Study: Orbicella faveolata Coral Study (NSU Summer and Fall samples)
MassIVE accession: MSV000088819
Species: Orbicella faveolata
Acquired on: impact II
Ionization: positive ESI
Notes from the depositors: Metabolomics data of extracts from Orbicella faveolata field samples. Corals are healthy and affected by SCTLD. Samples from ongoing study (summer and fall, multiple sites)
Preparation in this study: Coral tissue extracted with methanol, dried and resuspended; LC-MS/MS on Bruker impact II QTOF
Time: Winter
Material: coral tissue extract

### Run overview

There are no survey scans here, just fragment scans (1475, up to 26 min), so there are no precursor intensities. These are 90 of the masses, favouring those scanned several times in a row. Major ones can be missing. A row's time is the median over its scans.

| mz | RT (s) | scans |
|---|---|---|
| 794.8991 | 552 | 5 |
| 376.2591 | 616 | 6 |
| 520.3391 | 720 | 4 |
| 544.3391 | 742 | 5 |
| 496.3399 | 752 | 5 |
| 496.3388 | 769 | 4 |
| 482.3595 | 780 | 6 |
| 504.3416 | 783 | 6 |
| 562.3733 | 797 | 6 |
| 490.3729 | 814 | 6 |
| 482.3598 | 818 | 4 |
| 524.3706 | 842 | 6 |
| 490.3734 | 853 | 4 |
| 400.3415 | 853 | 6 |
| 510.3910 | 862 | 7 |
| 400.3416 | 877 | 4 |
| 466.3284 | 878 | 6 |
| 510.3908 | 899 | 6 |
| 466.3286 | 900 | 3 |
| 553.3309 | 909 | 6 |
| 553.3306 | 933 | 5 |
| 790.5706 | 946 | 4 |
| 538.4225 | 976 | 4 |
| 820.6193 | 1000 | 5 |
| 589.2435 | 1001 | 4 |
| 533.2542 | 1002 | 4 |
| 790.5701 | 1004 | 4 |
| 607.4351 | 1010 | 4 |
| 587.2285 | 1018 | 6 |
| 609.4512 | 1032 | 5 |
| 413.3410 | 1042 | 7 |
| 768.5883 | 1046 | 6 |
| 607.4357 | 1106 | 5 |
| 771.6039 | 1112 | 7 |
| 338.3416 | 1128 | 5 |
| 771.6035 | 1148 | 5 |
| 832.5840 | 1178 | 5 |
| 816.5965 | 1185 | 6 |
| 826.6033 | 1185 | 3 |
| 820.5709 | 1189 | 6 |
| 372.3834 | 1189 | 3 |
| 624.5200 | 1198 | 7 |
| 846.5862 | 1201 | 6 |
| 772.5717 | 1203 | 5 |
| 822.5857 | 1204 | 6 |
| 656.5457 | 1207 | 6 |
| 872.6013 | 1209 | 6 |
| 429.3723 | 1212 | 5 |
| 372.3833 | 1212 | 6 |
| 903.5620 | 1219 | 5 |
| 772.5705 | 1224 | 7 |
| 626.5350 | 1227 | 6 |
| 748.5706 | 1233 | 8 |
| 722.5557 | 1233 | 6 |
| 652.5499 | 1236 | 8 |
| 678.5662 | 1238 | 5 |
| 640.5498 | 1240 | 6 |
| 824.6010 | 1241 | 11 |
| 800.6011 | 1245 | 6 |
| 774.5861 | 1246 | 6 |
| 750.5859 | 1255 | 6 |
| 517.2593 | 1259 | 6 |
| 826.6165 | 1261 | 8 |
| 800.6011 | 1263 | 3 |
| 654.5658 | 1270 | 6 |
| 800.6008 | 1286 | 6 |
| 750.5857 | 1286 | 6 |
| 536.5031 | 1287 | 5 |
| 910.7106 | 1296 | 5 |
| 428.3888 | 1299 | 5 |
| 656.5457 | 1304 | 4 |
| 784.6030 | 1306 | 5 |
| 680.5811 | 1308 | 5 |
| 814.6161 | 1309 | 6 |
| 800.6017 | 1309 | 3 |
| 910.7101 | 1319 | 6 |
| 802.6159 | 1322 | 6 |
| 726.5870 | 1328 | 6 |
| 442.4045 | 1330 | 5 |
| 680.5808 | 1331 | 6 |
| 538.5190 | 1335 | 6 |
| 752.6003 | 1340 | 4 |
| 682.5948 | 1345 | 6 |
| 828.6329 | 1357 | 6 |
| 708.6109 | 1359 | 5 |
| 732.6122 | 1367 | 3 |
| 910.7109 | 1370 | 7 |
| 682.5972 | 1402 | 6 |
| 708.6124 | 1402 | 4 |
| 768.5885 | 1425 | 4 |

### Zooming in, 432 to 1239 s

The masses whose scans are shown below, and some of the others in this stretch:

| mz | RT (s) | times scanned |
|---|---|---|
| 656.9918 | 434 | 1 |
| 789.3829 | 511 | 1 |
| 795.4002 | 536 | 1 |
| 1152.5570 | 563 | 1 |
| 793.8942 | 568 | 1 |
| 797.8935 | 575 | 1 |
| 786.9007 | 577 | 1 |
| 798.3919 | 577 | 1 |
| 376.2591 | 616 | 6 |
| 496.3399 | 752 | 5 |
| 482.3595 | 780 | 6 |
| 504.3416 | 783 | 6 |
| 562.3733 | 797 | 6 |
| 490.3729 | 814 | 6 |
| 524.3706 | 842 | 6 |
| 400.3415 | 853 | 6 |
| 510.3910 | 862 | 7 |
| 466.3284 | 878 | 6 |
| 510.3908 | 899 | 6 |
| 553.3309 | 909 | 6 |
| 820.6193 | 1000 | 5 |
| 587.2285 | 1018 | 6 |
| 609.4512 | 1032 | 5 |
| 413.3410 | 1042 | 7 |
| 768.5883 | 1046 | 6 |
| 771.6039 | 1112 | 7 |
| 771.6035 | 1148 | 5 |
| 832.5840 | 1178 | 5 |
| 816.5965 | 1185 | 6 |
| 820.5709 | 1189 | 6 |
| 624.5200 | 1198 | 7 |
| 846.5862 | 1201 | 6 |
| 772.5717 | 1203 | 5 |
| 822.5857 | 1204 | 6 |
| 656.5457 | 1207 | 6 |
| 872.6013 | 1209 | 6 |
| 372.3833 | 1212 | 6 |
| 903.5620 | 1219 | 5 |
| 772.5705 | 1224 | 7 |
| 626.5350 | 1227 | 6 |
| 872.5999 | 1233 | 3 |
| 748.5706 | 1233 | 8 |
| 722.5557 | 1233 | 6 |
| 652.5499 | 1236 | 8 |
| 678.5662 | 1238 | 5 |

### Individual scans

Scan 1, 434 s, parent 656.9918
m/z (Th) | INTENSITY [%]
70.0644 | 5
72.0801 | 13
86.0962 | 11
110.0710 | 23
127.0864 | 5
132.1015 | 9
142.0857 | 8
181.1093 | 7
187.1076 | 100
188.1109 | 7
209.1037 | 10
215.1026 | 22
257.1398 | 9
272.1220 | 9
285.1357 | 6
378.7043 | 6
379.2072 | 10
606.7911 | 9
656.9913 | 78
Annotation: Low-mass fragments fit 132.1015 C6H14NO2+, 127.0864 C6H11N2O+, 110.0710 C5H8N3+, 86.0962 C5H12N+, 72.0801 C4H10N+.

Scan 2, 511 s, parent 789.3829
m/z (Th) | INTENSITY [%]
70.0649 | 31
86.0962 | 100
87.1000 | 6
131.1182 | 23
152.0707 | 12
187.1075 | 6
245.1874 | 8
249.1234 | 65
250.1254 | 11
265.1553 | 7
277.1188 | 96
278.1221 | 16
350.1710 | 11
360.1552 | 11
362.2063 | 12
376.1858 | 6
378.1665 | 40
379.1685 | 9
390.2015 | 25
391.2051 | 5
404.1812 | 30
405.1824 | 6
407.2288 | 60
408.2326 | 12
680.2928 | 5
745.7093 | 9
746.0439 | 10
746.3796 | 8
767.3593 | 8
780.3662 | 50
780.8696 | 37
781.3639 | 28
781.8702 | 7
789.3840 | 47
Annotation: Low-mass fragments fit 152.0707 C8H10NO2+, 131.1182 C6H15N2O+, 86.0962 C5H12N+, 70.0649 C4H8N+.

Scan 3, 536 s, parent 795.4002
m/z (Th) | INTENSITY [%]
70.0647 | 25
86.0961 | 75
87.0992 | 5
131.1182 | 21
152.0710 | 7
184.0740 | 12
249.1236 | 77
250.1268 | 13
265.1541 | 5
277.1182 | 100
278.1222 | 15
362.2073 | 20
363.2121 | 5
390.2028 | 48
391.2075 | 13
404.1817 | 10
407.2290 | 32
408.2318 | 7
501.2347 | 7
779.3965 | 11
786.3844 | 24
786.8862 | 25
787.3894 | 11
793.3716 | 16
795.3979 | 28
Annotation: Low-mass fragments fit 152.0710 C8H10NO2+, 131.1182 C6H15N2O+, 86.0961 C5H12N+, 70.0647 C4H8N+.

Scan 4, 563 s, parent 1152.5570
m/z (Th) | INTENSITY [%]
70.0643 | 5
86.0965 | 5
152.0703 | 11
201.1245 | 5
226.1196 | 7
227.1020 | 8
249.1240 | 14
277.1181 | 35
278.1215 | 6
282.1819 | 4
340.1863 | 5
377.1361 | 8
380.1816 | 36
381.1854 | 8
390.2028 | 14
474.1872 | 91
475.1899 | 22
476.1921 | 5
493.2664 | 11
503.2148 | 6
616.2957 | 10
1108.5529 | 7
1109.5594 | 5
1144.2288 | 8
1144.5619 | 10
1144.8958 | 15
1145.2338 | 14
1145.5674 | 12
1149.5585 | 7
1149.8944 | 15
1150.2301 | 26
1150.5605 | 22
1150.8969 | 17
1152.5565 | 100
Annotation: Low-mass fragments fit 152.0703 C8H10NO2+, 86.0965 C5H12N+, 70.0643 C4H8N+.

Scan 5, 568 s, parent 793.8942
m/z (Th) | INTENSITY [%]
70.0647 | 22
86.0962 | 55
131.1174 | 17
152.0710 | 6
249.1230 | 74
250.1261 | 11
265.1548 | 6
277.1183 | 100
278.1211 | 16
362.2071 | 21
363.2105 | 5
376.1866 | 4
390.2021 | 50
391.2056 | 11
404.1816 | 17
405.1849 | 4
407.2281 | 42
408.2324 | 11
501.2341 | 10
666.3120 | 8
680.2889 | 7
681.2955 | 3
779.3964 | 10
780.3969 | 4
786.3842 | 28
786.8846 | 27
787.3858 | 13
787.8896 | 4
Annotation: Low-mass fragments fit 152.0710 C8H10NO2+, 131.1174 C6H15N2O+, 86.0962 C5H12N+, 70.0647 C4H8N+.

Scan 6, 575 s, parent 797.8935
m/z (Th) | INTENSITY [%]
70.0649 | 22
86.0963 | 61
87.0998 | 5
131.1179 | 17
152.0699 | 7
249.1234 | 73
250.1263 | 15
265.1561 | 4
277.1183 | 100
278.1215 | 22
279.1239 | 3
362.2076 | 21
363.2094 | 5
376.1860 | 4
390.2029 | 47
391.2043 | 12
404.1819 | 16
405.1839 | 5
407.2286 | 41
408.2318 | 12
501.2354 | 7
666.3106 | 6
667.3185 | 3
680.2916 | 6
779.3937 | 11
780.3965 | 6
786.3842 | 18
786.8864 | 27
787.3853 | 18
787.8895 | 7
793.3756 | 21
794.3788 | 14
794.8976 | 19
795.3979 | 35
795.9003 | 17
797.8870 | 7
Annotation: Low-mass fragments fit 131.1179 C6H15N2O+, 86.0963 C5H12N+, 70.0649 C4H8N+.

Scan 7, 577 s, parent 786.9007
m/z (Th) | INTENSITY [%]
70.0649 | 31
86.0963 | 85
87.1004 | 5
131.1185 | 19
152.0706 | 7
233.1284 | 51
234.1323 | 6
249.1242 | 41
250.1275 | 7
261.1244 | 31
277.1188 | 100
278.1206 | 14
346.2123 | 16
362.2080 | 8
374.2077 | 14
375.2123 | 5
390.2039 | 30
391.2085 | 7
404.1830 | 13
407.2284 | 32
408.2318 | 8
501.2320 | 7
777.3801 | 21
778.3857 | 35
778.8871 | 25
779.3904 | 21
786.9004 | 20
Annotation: Low-mass fragments fit 152.0706 C8H10NO2+, 86.0963 C5H12N+, 70.0649 C4H8N+.

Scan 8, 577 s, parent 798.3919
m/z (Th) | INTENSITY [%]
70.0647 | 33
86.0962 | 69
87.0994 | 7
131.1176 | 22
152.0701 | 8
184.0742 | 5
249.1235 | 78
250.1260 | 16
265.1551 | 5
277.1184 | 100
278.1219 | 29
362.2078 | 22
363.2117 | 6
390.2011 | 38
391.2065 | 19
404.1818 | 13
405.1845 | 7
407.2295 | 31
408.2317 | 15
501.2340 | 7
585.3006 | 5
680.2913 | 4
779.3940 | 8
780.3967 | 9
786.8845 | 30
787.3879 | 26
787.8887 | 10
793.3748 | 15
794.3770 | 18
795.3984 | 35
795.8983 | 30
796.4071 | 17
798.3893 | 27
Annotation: Low-mass fragments fit 152.0701 C8H10NO2+, 131.1176 C6H15N2O+, 86.0962 C5H12N+, 70.0647 C4H8N+.

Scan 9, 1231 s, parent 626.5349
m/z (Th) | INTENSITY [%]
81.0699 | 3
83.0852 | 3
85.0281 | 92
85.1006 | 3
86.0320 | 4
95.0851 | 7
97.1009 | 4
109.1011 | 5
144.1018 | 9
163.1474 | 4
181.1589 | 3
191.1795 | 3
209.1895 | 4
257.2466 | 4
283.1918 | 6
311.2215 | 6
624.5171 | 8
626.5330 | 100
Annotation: Tentative formulas, best first: C37H72NO6+ 0.88. Assuming C37H72NO6+: peaks explained: 311.2215 C18H31O4+, 257.2466 C16H33O2+, 209.1895 C14H25O+, 163.1474 C12H19+, 109.1011 C8H13+, 97.1009 C7H13+, 95.0851 C7H11+, 85.0281 C4H5O2+.

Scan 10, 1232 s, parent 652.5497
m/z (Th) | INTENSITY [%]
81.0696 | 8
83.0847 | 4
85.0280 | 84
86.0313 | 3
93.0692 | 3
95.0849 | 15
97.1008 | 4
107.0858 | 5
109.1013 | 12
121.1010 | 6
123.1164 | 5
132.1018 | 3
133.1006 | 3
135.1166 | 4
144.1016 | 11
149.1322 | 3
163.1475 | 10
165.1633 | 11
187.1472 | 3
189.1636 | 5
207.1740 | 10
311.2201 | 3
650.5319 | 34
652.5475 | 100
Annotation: Likely formula C39H74NO6 ([M]+, ion C39H74NO6+).
Peak formulas, by exact mass:
  652.5475: C39H74NO6+ precursor
  207.1740: C14H23O+
  189.1636: C14H21+
  165.1633: C12H21+
  163.1475: C12H19+
  149.1322: C11H17+
  144.1016: C7H14NO2+
  135.1166: C10H15+
  123.1164: C9H15+
  121.1010: C9H13+
  109.1013: C8H13+
  107.0858: C8H11+
  97.1008: C7H13+
  95.0849: C7H11+
  85.0280: C4H5O2+
  83.0847: C6H11+
  81.0696: C6H9+

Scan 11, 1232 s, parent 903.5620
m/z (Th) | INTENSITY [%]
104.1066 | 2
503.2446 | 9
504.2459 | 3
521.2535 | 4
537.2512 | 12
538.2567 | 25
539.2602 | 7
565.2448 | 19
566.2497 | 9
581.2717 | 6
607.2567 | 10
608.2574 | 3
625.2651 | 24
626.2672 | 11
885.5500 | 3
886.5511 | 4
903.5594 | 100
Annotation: Tentatively C=Cc1c(C)c2cc3nc(c4c5nc(cc6[nH]c(cc1[nH]2)c(C)c6CC)C(C)=C5C(=O)OC4(O)C(=O)OC)C(CCC(=O)OCC=C(C)CCCC(C)CCCC(C)CCCC(C)C)C3C or a related isomer (C55H74N4O7, [M+H]+). Likely class: Tetrapyrroles and derivatives. This scan alone may not settle the call.
Peak formulas, by exact mass:
  903.5594: C55H75N4O7+ precursor
  885.5500: C55H73N4O6+ (loss of H2O)
  625.2651: C35H37N4O7+
  607.2567: C37H37NO7+•
  538.2567: C34H36NO5+
  537.2512: C34H35NO5+•
  104.1066: C5H14NO+

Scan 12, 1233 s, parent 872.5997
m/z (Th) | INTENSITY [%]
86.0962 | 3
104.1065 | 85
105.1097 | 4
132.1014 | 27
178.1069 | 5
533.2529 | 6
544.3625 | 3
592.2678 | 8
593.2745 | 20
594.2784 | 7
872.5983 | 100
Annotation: Tentative composition C54H82NO8+.
Peak formulas, by exact mass:
  872.5983: C54H82NO8+ precursor
  533.2529: C32H37O7+
  178.1069: C7H16NO4+
  132.1014: C6H14NO2+
  104.1065: C5H14NO+

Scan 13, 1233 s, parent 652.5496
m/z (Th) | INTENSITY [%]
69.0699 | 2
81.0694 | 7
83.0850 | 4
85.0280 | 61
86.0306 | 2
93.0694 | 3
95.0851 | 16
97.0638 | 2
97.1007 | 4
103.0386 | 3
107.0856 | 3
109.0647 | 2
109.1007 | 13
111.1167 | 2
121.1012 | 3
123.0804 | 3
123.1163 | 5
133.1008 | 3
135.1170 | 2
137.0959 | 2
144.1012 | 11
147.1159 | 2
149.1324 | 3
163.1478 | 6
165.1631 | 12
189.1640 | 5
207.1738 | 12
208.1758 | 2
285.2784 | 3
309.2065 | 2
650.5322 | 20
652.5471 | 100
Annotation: Likely formula C39H74NO6 ([M]+, ion C39H74NO6+). This scan alone may not settle the call.
Peak formulas, by exact mass:
  652.5471: C39H74NO6+ precursor
  285.2784: C18H37O2+
  207.1738: C14H23O+
  189.1640: C14H21+
  165.1631: C12H21+
  163.1478: C12H19+
  149.1324: C11H17+
  144.1012: C7H14NO2+
  133.1008: C10H13+
  123.1163: C9H15+
  123.0804: C8H11O+
  121.1012: C9H13+
  111.1167: C8H15+
  109.1007: C8H13+
  107.0856: C8H11+
  103.0386: C4H7O3+
  97.1007: C7H13+
  95.0851: C7H11+
  93.0694: C7H9+
  85.0280: C4H5O2+
  83.0850: C6H11+
  81.0694: C6H9+

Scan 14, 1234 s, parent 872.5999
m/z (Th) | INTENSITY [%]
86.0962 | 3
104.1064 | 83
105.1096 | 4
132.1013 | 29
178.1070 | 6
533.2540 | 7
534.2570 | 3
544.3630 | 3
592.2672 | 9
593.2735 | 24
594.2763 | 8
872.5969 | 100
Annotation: Tentative composition C54H82NO8+.
Peak formulas, by exact mass:
  872.5969: C54H82NO8+ precursor
  533.2540: C32H37O7+
  178.1070: C7H16NO4+
  132.1013: C6H14NO2+
  104.1064: C5H14NO+

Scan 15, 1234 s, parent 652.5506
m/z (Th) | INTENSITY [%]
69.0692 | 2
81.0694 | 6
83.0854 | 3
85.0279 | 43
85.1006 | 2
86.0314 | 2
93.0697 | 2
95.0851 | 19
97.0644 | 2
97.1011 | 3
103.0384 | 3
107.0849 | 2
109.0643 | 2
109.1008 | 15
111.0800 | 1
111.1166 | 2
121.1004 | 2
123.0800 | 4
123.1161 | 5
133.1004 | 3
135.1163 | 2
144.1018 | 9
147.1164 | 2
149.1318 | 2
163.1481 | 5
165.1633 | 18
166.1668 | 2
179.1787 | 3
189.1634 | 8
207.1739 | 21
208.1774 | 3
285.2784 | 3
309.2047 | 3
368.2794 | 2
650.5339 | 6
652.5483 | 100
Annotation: Likely formula C39H74NO6 ([M]+, ion C39H74NO6+). This scan alone may not settle the call.
Peak formulas, by exact mass:
  652.5483: C39H74NO6+ precursor
  368.2794: C21H38NO4+
  309.2047: C18H29O4+
  285.2784: C18H37O2+
  207.1739: C14H23O+
  189.1634: C14H21+
  179.1787: C13H23+
  165.1633: C12H21+
  163.1481: C12H19+
  149.1318: C11H17+
  147.1164: C11H15+
  144.1018: C7H14NO2+
  133.1004: C10H13+
  123.1161: C9H15+
  123.0800: C8H11O+
  121.1004: C9H13+
  109.1008: C8H13+
  109.0643: C7H9O+
  107.0849: C8H11+
  103.0384: C4H7O3+
  97.1011: C7H13+
  97.0644: C6H9O+
  95.0851: C7H11+
  93.0697: C7H9+
  85.0279: C4H5O2+
  83.0854: C6H11+
  81.0694: C6H9+
  69.0692: C5H9+

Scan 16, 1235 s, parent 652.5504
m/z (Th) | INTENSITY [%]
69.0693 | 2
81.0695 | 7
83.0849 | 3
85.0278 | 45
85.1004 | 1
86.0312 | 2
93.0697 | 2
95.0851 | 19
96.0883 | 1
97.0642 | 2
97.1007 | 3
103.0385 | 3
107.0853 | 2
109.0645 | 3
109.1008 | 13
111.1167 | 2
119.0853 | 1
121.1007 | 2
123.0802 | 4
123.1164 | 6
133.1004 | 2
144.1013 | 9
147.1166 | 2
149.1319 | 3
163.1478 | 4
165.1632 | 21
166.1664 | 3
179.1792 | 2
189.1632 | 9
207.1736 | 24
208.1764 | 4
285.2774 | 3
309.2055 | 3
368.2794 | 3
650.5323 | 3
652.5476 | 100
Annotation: Likely formula C39H74NO6 ([M]+, ion C39H74NO6+). This scan alone may not settle the call.
Peak formulas, by exact mass:
  652.5476: C39H74NO6+ precursor
  368.2794: C21H38NO4+
  309.2055: C18H29O4+
  285.2774: C18H37O2+
  207.1736: C14H23O+
  189.1632: C14H21+
  179.1792: C13H23+
  165.1632: C12H21+
  163.1478: C12H19+
  149.1319: C11H17+
  147.1166: C11H15+
  144.1013: C7H14NO2+
  133.1004: C10H13+
  123.1164: C9H15+
  123.0802: C8H11O+
  121.1007: C9H13+
  109.1008: C8H13+
  109.0645: C7H9O+
  107.0853: C8H11+
  103.0385: C4H7O3+
  97.1007: C7H13+
  95.0851: C7H11+
  93.0697: C7H9+
  85.0278: C4H5O2+
  83.0849: C6H11+
  81.0695: C6H9+
  69.0693: C5H9+

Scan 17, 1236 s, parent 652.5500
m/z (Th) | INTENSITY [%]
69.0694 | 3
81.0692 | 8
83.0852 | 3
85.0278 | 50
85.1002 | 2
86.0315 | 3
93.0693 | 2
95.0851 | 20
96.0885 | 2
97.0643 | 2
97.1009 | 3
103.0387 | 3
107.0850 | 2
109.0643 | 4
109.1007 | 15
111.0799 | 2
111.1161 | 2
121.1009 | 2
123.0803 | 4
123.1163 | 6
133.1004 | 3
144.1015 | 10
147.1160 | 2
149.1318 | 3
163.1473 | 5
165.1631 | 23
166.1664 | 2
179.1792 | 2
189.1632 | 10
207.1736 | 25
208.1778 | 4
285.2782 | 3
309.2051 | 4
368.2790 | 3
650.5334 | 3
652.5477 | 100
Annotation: Likely formula C39H74NO6 ([M]+, ion C39H74NO6+). This scan alone may not settle the call.
Peak formulas, by exact mass:
  652.5477: C39H74NO6+ precursor
  368.2790: C21H38NO4+
  309.2051: C18H29O4+
  285.2782: C18H37O2+
  207.1736: C14H23O+
  189.1632: C14H21+
  179.1792: C13H23+
  165.1631: C12H21+
  163.1473: C12H19+
  149.1318: C11H17+
  147.1160: C11H15+
  144.1015: C7H14NO2+
  133.1004: C10H13+
  123.1163: C9H15+
  123.0803: C8H11O+
  109.1007: C8H13+
  109.0643: C7H9O+
  107.0850: C8H11+
  103.0387: C4H7O3+
  97.1009: C7H13+
  97.0643: C6H9O+
  95.0851: C7H11+
  93.0693: C7H9+
  85.0278: C4H5O2+
  83.0852: C6H11+
  81.0692: C6H9+
  69.0694: C5H9+

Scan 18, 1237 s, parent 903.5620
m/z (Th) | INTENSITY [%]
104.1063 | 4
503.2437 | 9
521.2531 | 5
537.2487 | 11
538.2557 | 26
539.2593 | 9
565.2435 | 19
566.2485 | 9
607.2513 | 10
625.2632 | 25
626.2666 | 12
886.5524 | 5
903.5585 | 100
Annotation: Tentatively C=Cc1c(C)c2cc3nc(c4c5nc(cc6[nH]c(cc1[nH]2)c(C)c6CC)C(C)=C5C(=O)OC4(O)C(=O)OC)C(CCC(=O)OCC=C(C)CCCC(C)CCCC(C)CCCC(C)C)C3C or a related isomer (C55H74N4O7, [M+H]+). Likely class: Tetrapyrroles and derivatives.
Peak formulas, by exact mass:
  903.5585: C55H75N4O7+ precursor
  625.2632: C35H37N4O7+
  607.2513: C35H35N4O6+
  565.2435: C33H33N4O5+
  537.2487: C32H33N4O4+
  104.1063: C5H14NO+

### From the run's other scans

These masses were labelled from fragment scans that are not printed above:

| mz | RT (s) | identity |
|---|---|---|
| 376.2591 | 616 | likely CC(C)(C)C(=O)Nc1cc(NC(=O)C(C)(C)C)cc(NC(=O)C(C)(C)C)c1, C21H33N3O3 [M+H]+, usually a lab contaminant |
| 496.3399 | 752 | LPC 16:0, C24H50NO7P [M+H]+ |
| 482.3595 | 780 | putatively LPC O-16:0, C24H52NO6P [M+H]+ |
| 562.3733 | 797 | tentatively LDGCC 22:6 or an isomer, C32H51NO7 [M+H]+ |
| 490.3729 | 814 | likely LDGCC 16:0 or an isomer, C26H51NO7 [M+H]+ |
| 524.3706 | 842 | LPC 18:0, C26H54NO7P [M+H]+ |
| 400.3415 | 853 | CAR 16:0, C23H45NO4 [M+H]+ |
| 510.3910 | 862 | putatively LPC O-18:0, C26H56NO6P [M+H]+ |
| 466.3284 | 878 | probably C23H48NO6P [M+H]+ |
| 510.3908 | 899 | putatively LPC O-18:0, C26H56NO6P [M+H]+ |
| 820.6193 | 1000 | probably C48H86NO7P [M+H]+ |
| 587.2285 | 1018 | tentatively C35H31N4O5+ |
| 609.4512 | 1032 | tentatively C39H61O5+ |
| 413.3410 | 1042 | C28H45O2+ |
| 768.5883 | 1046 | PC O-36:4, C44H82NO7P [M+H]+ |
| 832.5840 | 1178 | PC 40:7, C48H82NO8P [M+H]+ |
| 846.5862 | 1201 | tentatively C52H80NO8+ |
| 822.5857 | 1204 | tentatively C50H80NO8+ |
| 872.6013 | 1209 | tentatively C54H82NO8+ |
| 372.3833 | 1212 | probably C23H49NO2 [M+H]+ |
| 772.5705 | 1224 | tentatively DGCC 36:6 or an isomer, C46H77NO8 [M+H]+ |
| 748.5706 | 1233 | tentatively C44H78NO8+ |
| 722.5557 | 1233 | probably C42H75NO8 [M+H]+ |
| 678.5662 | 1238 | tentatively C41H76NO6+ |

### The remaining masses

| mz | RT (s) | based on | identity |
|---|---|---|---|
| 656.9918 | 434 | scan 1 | unlabelled |
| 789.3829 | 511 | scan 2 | unlabelled |
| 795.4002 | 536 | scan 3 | unlabelled |
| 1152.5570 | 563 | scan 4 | unlabelled |
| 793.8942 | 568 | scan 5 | unlabelled |
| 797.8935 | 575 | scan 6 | unlabelled |
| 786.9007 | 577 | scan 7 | unlabelled |
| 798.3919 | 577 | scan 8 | unlabelled |
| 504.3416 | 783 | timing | probably [M+Na]+ of the molecule that gives 482.3595 (putatively LPC O-16:0) |
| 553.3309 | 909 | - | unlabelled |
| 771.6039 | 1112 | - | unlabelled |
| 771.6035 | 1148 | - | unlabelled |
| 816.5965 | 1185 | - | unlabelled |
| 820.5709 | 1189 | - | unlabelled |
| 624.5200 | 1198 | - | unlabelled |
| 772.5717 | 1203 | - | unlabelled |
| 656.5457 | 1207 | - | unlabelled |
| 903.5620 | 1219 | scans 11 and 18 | tentatively C=Cc1c(C)c2cc3nc(c4c5nc(cc6[nH]c(cc1[nH]2)c(C)c6CC)C(C)=C5C(=O)OC4(O)C(=O)OC)C(CCC(=O)OCC=C(C)CCCC(C)CCCC(C)CCCC(C)C)C3C or an isomer, C55H74N4O7 [M+H]+ |
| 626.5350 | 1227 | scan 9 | unlabelled |
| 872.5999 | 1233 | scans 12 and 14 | tentatively C54H82NO8+ |
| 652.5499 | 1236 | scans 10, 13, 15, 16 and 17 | probably C39H74NO6 [M]+ |

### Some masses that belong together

- At 780 s, 2 masses probably come from one molecule, putatively LPC O-16:0 (C24H52NO6P): 482.3595 [M+H]+ and 504.3416 [M+Na]+.